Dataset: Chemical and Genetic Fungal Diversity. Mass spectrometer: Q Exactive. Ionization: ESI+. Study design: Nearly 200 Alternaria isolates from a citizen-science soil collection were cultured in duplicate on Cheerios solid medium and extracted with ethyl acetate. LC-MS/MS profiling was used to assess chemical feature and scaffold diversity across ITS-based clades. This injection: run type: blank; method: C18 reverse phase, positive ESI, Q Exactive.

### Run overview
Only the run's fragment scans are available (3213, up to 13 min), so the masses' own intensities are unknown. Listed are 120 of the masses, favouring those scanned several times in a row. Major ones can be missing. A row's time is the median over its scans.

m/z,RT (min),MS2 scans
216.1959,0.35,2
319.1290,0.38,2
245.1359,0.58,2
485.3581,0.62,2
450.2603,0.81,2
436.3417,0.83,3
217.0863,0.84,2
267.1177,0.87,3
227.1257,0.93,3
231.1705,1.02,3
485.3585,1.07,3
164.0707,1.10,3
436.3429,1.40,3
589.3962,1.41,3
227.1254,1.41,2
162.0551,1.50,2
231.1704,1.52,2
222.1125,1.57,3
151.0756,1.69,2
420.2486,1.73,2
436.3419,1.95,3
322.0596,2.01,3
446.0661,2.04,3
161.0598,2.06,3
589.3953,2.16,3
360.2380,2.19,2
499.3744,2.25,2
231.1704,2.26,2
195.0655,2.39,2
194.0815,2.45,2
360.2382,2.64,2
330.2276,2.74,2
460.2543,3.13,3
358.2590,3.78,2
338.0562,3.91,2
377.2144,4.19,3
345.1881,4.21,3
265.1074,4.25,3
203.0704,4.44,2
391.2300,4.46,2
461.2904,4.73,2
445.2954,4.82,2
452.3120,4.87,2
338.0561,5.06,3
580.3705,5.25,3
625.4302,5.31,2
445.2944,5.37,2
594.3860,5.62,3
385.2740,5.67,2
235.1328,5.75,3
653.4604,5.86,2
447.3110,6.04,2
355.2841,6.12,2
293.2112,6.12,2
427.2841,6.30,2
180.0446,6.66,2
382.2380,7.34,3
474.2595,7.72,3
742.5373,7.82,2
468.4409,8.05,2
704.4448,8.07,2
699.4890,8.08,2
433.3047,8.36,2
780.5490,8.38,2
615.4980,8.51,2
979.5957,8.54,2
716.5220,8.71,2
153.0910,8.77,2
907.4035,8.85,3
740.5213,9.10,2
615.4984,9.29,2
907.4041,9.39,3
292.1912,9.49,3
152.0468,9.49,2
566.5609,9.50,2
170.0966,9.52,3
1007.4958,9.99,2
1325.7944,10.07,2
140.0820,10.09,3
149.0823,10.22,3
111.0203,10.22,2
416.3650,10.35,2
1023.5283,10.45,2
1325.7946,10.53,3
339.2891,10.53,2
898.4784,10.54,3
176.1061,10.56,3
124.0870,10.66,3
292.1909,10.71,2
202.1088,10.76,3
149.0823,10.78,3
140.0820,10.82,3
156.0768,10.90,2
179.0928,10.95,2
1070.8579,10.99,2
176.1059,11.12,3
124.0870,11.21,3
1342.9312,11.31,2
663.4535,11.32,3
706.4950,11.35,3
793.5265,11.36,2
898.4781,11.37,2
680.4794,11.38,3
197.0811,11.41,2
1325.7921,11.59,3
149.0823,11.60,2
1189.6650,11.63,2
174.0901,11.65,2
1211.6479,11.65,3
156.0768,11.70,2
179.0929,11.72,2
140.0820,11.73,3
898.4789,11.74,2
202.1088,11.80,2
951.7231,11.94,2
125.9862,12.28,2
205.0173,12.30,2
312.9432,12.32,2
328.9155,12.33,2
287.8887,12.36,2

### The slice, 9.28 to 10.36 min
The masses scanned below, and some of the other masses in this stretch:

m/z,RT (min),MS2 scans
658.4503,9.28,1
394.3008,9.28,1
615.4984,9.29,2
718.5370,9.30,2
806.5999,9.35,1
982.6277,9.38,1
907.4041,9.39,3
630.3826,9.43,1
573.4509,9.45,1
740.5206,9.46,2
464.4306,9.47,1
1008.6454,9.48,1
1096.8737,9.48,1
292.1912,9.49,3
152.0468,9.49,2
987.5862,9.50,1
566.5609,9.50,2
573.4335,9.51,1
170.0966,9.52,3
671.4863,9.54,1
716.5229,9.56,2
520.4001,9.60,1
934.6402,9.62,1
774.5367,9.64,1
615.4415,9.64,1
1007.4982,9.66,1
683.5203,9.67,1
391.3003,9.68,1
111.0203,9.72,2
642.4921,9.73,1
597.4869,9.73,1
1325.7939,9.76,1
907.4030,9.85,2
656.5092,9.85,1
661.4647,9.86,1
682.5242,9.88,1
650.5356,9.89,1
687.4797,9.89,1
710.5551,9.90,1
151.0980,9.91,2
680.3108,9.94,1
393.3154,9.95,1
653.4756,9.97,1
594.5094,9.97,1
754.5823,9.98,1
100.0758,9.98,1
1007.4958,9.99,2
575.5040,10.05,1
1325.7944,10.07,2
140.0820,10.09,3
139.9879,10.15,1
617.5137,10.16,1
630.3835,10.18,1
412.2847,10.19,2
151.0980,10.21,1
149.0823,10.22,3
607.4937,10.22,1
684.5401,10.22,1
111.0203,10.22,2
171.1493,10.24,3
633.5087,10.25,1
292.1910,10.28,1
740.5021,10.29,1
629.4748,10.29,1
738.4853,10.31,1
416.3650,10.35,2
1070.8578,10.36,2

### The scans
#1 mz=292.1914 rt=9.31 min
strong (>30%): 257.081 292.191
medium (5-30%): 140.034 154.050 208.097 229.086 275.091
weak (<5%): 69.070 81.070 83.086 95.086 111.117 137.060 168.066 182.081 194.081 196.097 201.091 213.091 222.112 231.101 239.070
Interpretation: Ion C17H26NO3+, likely [M+H]+ of C17H25NO3; structure open.

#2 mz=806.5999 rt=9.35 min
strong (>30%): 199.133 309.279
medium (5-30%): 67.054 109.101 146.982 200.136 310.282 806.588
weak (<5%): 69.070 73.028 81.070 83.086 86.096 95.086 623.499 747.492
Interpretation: Low-mass fragments fit 109.101 C8H13+, 67.054 C5H7+.

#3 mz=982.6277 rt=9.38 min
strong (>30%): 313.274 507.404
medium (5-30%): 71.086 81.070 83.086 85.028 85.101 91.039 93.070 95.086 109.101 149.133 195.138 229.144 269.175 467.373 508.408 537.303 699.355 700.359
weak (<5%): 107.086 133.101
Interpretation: Low-mass fragments fit 149.133 C11H17+, 109.101 C8H13+, 95.086 C7H11+, 93.070 C7H9+, 91.039 C3H7O3+, 85.101 C6H13+, 85.028 C4H5O2+, 83.086 C6H11+, 81.070 C6H9+, 71.086 C5H11+.

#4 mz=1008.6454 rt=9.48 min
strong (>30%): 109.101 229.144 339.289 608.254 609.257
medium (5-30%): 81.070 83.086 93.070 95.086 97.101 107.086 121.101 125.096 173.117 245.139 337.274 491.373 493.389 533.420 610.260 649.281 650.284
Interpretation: Low-mass fragments fit 173.117 C9H17O3+, 125.096 C8H13O+, 121.101 C9H13+, 109.101 C8H13+, 107.086 C8H11+, 97.101 C7H13+, 95.086 C7H11+, 93.070 C7H9+, 83.086 C6H11+, 81.070 C6H9+.

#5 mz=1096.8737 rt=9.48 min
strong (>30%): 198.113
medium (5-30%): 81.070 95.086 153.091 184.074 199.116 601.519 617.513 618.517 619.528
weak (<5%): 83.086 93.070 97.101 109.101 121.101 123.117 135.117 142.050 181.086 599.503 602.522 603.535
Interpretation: Low-mass fragments fit 95.086 C7H11+, 81.070 C6H9+.

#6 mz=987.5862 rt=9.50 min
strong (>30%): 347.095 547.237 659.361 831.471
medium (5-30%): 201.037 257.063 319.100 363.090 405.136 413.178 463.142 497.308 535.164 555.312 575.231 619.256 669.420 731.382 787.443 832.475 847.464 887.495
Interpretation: Not annotated.

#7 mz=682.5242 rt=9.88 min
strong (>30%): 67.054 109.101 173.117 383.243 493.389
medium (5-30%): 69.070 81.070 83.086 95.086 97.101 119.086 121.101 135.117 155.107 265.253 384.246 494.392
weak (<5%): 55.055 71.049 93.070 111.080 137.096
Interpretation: Tentative composition C39H72NO8+.
Peak assignments:
- 55.055 = C4H7+
- 67.054 = C5H7+
- 69.070 = C5H9+
- 81.070 = C6H9+
- 83.086 = C6H11+
- 93.070 = C7H9+
- 95.086 = C7H11+
- 97.101 = C7H13+
- 109.101 = C8H13+
- 119.086 = C9H11+
- 121.101 = C9H13+
- 135.117 = C10H15+
- 137.096 = C9H13O+
- 155.107 = C9H15O2+
- 173.117 = C9H17O3+
- 265.253 = C18H33O+
- 383.243 = C21H35O6+
- 493.389 = C30H53O5+

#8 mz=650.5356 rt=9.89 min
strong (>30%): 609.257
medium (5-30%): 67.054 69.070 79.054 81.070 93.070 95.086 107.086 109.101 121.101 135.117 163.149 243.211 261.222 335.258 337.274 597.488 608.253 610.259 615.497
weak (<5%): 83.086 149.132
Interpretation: Ion formula C39H72NO6+; adduct and structure open. Much of the strong signal is not assigned to this ion.

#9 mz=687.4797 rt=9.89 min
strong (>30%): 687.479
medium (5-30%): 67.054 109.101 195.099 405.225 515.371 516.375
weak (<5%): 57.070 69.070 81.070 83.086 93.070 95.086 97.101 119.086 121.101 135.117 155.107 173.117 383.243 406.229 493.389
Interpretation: Tentative composition C39H68NaO8+.
Peak assignments:
- 57.070 = C4H9+
- 67.054 = C5H7+
- 69.070 = C5H9+
- 81.070 = C6H9+
- 83.086 = C6H11+
- 93.070 = C7H9+
- 95.086 = C7H11+
- 97.101 = C7H13+
- 109.101 = C8H13+
- 119.086 = C9H11+
- 121.101 = C9H13+
- 135.117 = C10H15+
- 155.107 = C9H15O2+
- 173.117 = C9H17O3+
- 195.099 = C9H16NaO3+
- 383.243 = C21H35O6+
- 405.225 = C21H34NaO6+
- 493.389 = C30H53O5+
- 515.371 = C30H52NaO5+
- 687.479 = precursor

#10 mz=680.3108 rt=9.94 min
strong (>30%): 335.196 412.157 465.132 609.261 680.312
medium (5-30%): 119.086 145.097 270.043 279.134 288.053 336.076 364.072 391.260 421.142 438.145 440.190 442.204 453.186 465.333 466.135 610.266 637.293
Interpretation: Low-mass fragments fit 145.097 C6H13N2O2+, 119.086 C9H11+.

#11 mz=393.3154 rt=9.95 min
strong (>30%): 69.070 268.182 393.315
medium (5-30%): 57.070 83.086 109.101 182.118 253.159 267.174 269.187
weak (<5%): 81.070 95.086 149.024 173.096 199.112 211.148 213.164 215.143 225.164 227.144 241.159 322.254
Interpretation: Tentatively Ergosta-4,6,8(14),22-tetraen-3-one, CC(C)C(C)C=CC(C)C1CCC2=C3C=CC4=CC(=O)CCC4(C)C3CCC21C (C28H40O, [M+H]+).
Candidates for C28H40O [M+H]+, with the chance of each:
- 0.67 Ergosta-4,6,8(14),22-tetraen-3-one, CC(C)C(C)C=CC(C)C1CCC2=C3C=CC4=CC(=O)CCC4(C)C3CCC21C
- 0.33 other
Peak assignments:
- 57.070 = C4H9+
- 69.070 = C5H9+
- 81.070 = C6H9+
- 83.086 = C6H11+
- 95.086 = C7H11+
- 109.101 = C8H13+
- 173.096 = C12H13O+
- 199.112 = C14H15O+
- 213.164 = C16H21+
- 215.143 = C15H19O+
- 225.164 = C17H21+
- 253.159 = C18H21O+
- 267.174 = C19H23O+
- 268.182 = C19H24O+•
- 393.315 = precursor

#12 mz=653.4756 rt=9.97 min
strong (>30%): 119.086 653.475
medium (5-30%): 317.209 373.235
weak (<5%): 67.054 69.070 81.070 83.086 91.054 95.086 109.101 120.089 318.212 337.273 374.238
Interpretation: Tentative composition C39H66NaO6+.
Peak assignments:
- 81.070 = C6H9+
- 95.086 = C7H11+
- 119.086 = C9H11+
- 317.209 = C18H30NaO3+
- 337.273 = C19H38NaO3+
- 373.235 = C21H34NaO4+
- 653.475 = precursor

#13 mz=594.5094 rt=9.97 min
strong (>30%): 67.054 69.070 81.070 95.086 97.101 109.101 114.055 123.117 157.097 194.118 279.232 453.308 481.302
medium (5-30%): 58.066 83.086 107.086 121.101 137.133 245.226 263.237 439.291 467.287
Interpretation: Tentative composition C36H68NO5+.
Peak assignments:
- 67.054 = C5H7+
- 69.070 = C5H9+
- 81.070 = C6H9+
- 83.086 = C6H11+
- 95.086 = C7H11+
- 97.101 = C7H13+
- 107.086 = C8H11+
- 109.101 = C8H13+
- 121.101 = C9H13+
- 123.117 = C9H15+
- 137.133 = C10H17+
- 194.118 = C11H16NO2+
- 245.226 = C18H29+
- 263.237 = C18H31O+
- 279.232 = C18H31O2+

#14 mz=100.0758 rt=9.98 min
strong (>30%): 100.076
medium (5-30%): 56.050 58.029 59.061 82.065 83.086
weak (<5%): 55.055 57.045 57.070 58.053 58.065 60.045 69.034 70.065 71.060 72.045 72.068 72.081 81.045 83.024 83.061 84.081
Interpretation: Ion formula C5H10NO+; adduct and structure open.
Peak assignments:
- 55.055 = C4H7+
- 56.050 = C3H6N+
- 58.029 = C2H4NO+
- 58.065 = C3H8N+
- 60.045 = C2H6NO+
- 69.034 = C4H5O+
- 72.045 = C3H6NO+
- 72.081 = C4H10N+
- 82.065 = C5H8N+
- 100.076 = precursor

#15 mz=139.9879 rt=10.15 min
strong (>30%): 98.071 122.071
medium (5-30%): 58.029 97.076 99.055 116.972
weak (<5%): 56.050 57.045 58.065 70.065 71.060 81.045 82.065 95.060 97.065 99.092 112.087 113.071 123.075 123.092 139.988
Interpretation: No annotation.

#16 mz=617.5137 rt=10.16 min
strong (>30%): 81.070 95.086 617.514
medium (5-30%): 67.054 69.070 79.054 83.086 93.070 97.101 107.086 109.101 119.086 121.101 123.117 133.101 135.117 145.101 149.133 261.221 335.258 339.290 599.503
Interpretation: Tentative composition C39H69O5+.
Peak assignments:
- 67.054 = C5H7+
- 69.070 = C5H9+
- 79.054 = C6H7+
- 81.070 = C6H9+
- 83.086 = C6H11+
- 93.070 = C7H9+
- 95.086 = C7H11+
- 97.101 = C7H13+
- 107.086 = C8H11+
- 109.101 = C8H13+
- 119.086 = C9H11+
- 121.101 = C9H13+
- 123.117 = C9H15+
- 133.101 = C10H13+
- 135.117 = C10H15+
- 145.101 = C11H13+
- 149.133 = C11H17+
- 261.221 = C18H29O+
- 335.258 = C21H35O3+
- 339.290 = C21H39O3+
- 599.503 = C39H67O4+
- 617.514 = precursor

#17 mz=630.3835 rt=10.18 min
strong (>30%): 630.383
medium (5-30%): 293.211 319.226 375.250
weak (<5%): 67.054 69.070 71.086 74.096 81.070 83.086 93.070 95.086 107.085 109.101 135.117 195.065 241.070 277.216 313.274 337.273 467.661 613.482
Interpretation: Ion C31H53N5NaO7+, likely [M+Na]+ of C31H53N5O7; structure open. A better scan would help confirm this.
Candidates for C31H53N5O7 [M+Na]+, with the chance of each:
- 0.09 CCC(C)C1NC(=O)C2CCCN2C(=O)C(C(C)CC)OC(=O)CCNC(=O)C(C)N(C)C(=O)C(C(C)CC)N(C)C1=O
- 0.08 CCC(C)C1N=C(O)C2CCCN2C(=O)C(CC(C)C)OC(=O)CCN=C(O)C(C)N(C)C(=O)C(C(C)CC)N(C)C1=O
- 0.04 CCCC1OC(=O)CCNC(=O)C(C)N(C)C(=O)C(C(C)CC)N(C)C(=O)C(C(C)CC)NC(=O)C2C(C)CCN2C1=O (in silico)
- 0.79 other
Peak assignments:
- 67.054 = C5H7+
- 69.070 = C5H9+
- 71.086 = C5H11+
- 74.096 = C4H12N+
- 81.070 = C6H9+
- 83.086 = C6H11+
- 93.070 = C7H9+
- 95.086 = C7H11+
- 107.085 = C8H11+
- 109.101 = C8H13+
- 135.117 = C10H15+
- 195.065 = C10H11O4+
- 277.216 = C18H29O2+
- 293.211 = C18H29O3+
- 313.274 = C19H37O3+
- 630.383 = precursor

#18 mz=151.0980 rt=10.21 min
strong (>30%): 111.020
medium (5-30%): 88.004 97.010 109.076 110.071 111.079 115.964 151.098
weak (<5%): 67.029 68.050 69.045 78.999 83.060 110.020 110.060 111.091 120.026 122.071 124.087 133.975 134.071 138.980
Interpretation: Tentative composition C7H11N4+. Much of the strong signal is not assigned to this ion.

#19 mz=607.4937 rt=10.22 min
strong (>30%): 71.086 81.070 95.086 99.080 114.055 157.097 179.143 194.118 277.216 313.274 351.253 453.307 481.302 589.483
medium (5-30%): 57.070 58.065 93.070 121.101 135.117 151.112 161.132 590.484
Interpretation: Tentative composition C37H67O6+.
Peak assignments:
- 57.070 = C4H9+
- 71.086 = C5H11+
- 81.070 = C6H9+
- 93.070 = C7H9+
- 95.086 = C7H11+
- 99.080 = C6H11O+
- 121.101 = C9H13+
- 135.117 = C10H15+
- 151.112 = C10H15O+
- 161.132 = C12H17+
- 179.143 = C12H19O+
- 277.216 = C18H29O2+
- 313.274 = C19H37O3+
- 351.253 = C21H35O4+
- 589.483 = C37H65O5+

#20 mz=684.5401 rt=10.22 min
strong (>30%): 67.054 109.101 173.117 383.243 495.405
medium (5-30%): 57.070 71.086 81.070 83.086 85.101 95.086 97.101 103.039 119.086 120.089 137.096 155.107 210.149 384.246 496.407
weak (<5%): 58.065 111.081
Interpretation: Tentative composition C39H74NO8+.
Peak assignments:
- 57.070 = C4H9+
- 67.054 = C5H7+
- 71.086 = C5H11+
- 81.070 = C6H9+
- 83.086 = C6H11+
- 85.101 = C6H13+
- 95.086 = C7H11+
- 97.101 = C7H13+
- 103.039 = C4H7O3+
- 109.101 = C8H13+
- 111.081 = C7H11O+
- 119.086 = C9H11+
- 137.096 = C9H13O+
- 155.107 = C9H15O2+
- 173.117 = C9H17O3+
- 210.149 = C12H20NO2+
- 383.243 = C21H35O6+
- 495.405 = C30H55O5+

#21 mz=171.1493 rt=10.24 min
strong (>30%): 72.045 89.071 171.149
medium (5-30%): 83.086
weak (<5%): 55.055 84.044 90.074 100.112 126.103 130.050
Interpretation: Ion C9H19N2O+, likely [M+H]+ of C9H18N2O; structure open.
Candidates for C9H18N2O [M+H]+, with the chance of each:
- 0.27 3-Cyclohexyl-1,1-dimethylurea, CN(C)C(=O)NC1CCCCC1
- 0.73 other
Peak assignments:
- 55.055 = C4H7+
- 72.045 = C3H6NO+
- 83.086 = C6H11+
- 84.044 = C4H6NO+
- 89.071 = C3H9N2O+
- 100.112 = C6H14N+
- 171.149 = precursor

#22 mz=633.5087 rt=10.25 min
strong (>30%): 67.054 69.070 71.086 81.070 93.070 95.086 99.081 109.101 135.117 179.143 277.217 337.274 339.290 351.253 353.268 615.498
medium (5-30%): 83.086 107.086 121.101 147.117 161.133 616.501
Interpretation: Tentative composition C39H69O6+.
Peak assignments:
- 67.054 = C5H7+
- 69.070 = C5H9+
- 71.086 = C5H11+
- 81.070 = C6H9+
- 83.086 = C6H11+
- 93.070 = C7H9+
- 95.086 = C7H11+
- 99.081 = C6H11O+
- 107.086 = C8H11+
- 109.101 = C8H13+
- 121.101 = C9H13+
- 135.117 = C10H15+
- 147.117 = C11H15+
- 161.133 = C12H17+
- 179.143 = C12H19O+
- 277.217 = C18H29O2+
- 337.274 = C21H37O3+
- 339.290 = C21H39O3+
- 351.253 = C21H35O4+
- 353.268 = C21H37O4+
- 615.498 = C39H67O5+

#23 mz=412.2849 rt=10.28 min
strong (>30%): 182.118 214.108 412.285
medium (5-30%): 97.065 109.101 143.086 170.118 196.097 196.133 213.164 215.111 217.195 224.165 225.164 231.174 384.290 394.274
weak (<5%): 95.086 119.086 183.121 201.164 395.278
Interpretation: Ion formula C26H38NO3+; adduct and structure open. Class: Prenol lipids.
Peak assignments:
- 95.086 = C7H11+
- 97.065 = C6H9O+
- 109.101 = C8H13+
- 119.086 = C9H11+
- 143.086 = C11H11+
- 170.118 = C9H16NO2+
- 182.118 = C10H16NO2+
- 196.097 = C10H14NO3+
- 196.133 = C11H18NO2+
- 201.164 = C15H21+
- 213.164 = C16H21+
- 217.195 = C16H25+
- 224.165 = C13H22NO2+
- 225.164 = C17H21+
- 231.174 = C16H23O+
- 384.290 = C25H38NO2+
- 394.274 = C26H36NO2+
- 412.285 = precursor

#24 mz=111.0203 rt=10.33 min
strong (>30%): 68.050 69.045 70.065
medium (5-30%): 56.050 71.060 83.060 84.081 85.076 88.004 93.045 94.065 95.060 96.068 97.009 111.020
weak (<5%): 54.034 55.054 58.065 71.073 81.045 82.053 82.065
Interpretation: Unassigned.

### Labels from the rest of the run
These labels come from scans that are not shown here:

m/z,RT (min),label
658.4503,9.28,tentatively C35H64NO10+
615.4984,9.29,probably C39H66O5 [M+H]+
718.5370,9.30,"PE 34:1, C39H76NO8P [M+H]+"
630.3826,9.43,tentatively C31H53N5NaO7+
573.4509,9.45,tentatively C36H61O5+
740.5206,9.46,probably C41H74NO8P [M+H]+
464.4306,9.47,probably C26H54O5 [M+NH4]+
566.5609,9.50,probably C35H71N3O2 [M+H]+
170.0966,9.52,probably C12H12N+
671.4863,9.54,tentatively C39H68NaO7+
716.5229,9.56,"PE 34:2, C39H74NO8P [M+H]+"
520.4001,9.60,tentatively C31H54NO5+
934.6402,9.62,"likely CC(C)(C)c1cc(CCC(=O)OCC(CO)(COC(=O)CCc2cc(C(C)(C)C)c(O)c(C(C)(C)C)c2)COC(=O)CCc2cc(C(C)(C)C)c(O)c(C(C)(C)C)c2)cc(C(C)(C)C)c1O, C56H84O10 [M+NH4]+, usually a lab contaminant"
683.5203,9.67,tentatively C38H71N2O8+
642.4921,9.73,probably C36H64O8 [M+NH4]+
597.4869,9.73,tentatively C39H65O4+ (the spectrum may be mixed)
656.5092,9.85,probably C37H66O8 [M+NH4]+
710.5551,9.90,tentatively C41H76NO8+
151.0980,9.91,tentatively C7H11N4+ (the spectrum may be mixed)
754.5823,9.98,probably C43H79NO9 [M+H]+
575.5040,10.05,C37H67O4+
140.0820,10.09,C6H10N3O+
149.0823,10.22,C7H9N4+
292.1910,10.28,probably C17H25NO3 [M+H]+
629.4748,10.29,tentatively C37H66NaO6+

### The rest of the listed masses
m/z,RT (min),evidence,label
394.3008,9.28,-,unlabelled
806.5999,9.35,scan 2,unlabelled
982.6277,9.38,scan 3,unlabelled
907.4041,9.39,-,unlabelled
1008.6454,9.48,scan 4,unlabelled
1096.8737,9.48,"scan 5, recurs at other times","unlabelled (perhaps background, or a peak's tail)"
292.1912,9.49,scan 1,probably C17H25NO3 [M+H]+
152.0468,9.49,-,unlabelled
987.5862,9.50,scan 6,unlabelled
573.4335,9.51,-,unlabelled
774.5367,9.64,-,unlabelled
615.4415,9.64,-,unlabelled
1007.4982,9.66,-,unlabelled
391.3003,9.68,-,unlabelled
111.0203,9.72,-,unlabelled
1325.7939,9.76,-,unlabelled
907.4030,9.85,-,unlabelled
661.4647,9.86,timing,probably [M+Na]+ of the molecule that gives 656.5092 (C37H66O8)
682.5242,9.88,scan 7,tentatively C39H72NO8+
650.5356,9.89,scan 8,probably C39H72NO6+ (the spectrum may be mixed)
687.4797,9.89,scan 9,tentatively C39H68NaO8+
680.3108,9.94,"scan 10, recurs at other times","unlabelled (perhaps background, or a peak's tail)"
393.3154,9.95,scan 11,"tentatively Ergosta-4,6,8(14),22-tetraen-3-one, C28H40O [M+H]+"
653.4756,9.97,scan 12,tentatively C39H66NaO6+
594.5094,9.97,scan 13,tentatively C36H68NO5+
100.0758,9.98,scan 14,C5H10NO+
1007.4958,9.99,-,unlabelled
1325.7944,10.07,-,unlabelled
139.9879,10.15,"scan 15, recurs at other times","unlabelled (perhaps background, or a peak's tail)"
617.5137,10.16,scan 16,tentatively C39H69O5+
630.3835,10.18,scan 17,probably C31H53N5O7 [M+Na]+
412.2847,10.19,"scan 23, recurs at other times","C26H38NO3+ (perhaps background, or a peak's tail)"
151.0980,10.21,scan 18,tentatively C7H11N4+ (the spectrum may be mixed)
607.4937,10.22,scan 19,tentatively C37H67O6+
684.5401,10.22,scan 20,tentatively C39H74NO8+
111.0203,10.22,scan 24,unlabelled
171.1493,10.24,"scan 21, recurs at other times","probably C9H18N2O [M+H]+ (perhaps background, or a peak's tail)"
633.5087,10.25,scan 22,tentatively C39H69O6+
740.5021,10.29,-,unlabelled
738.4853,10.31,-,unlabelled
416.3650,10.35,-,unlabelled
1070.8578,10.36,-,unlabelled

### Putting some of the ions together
- At 9.85 min, 2 masses probably come from one molecule, C37H66O8: 656.5092 [M+NH4]+ and 661.4647 [M+Na]+.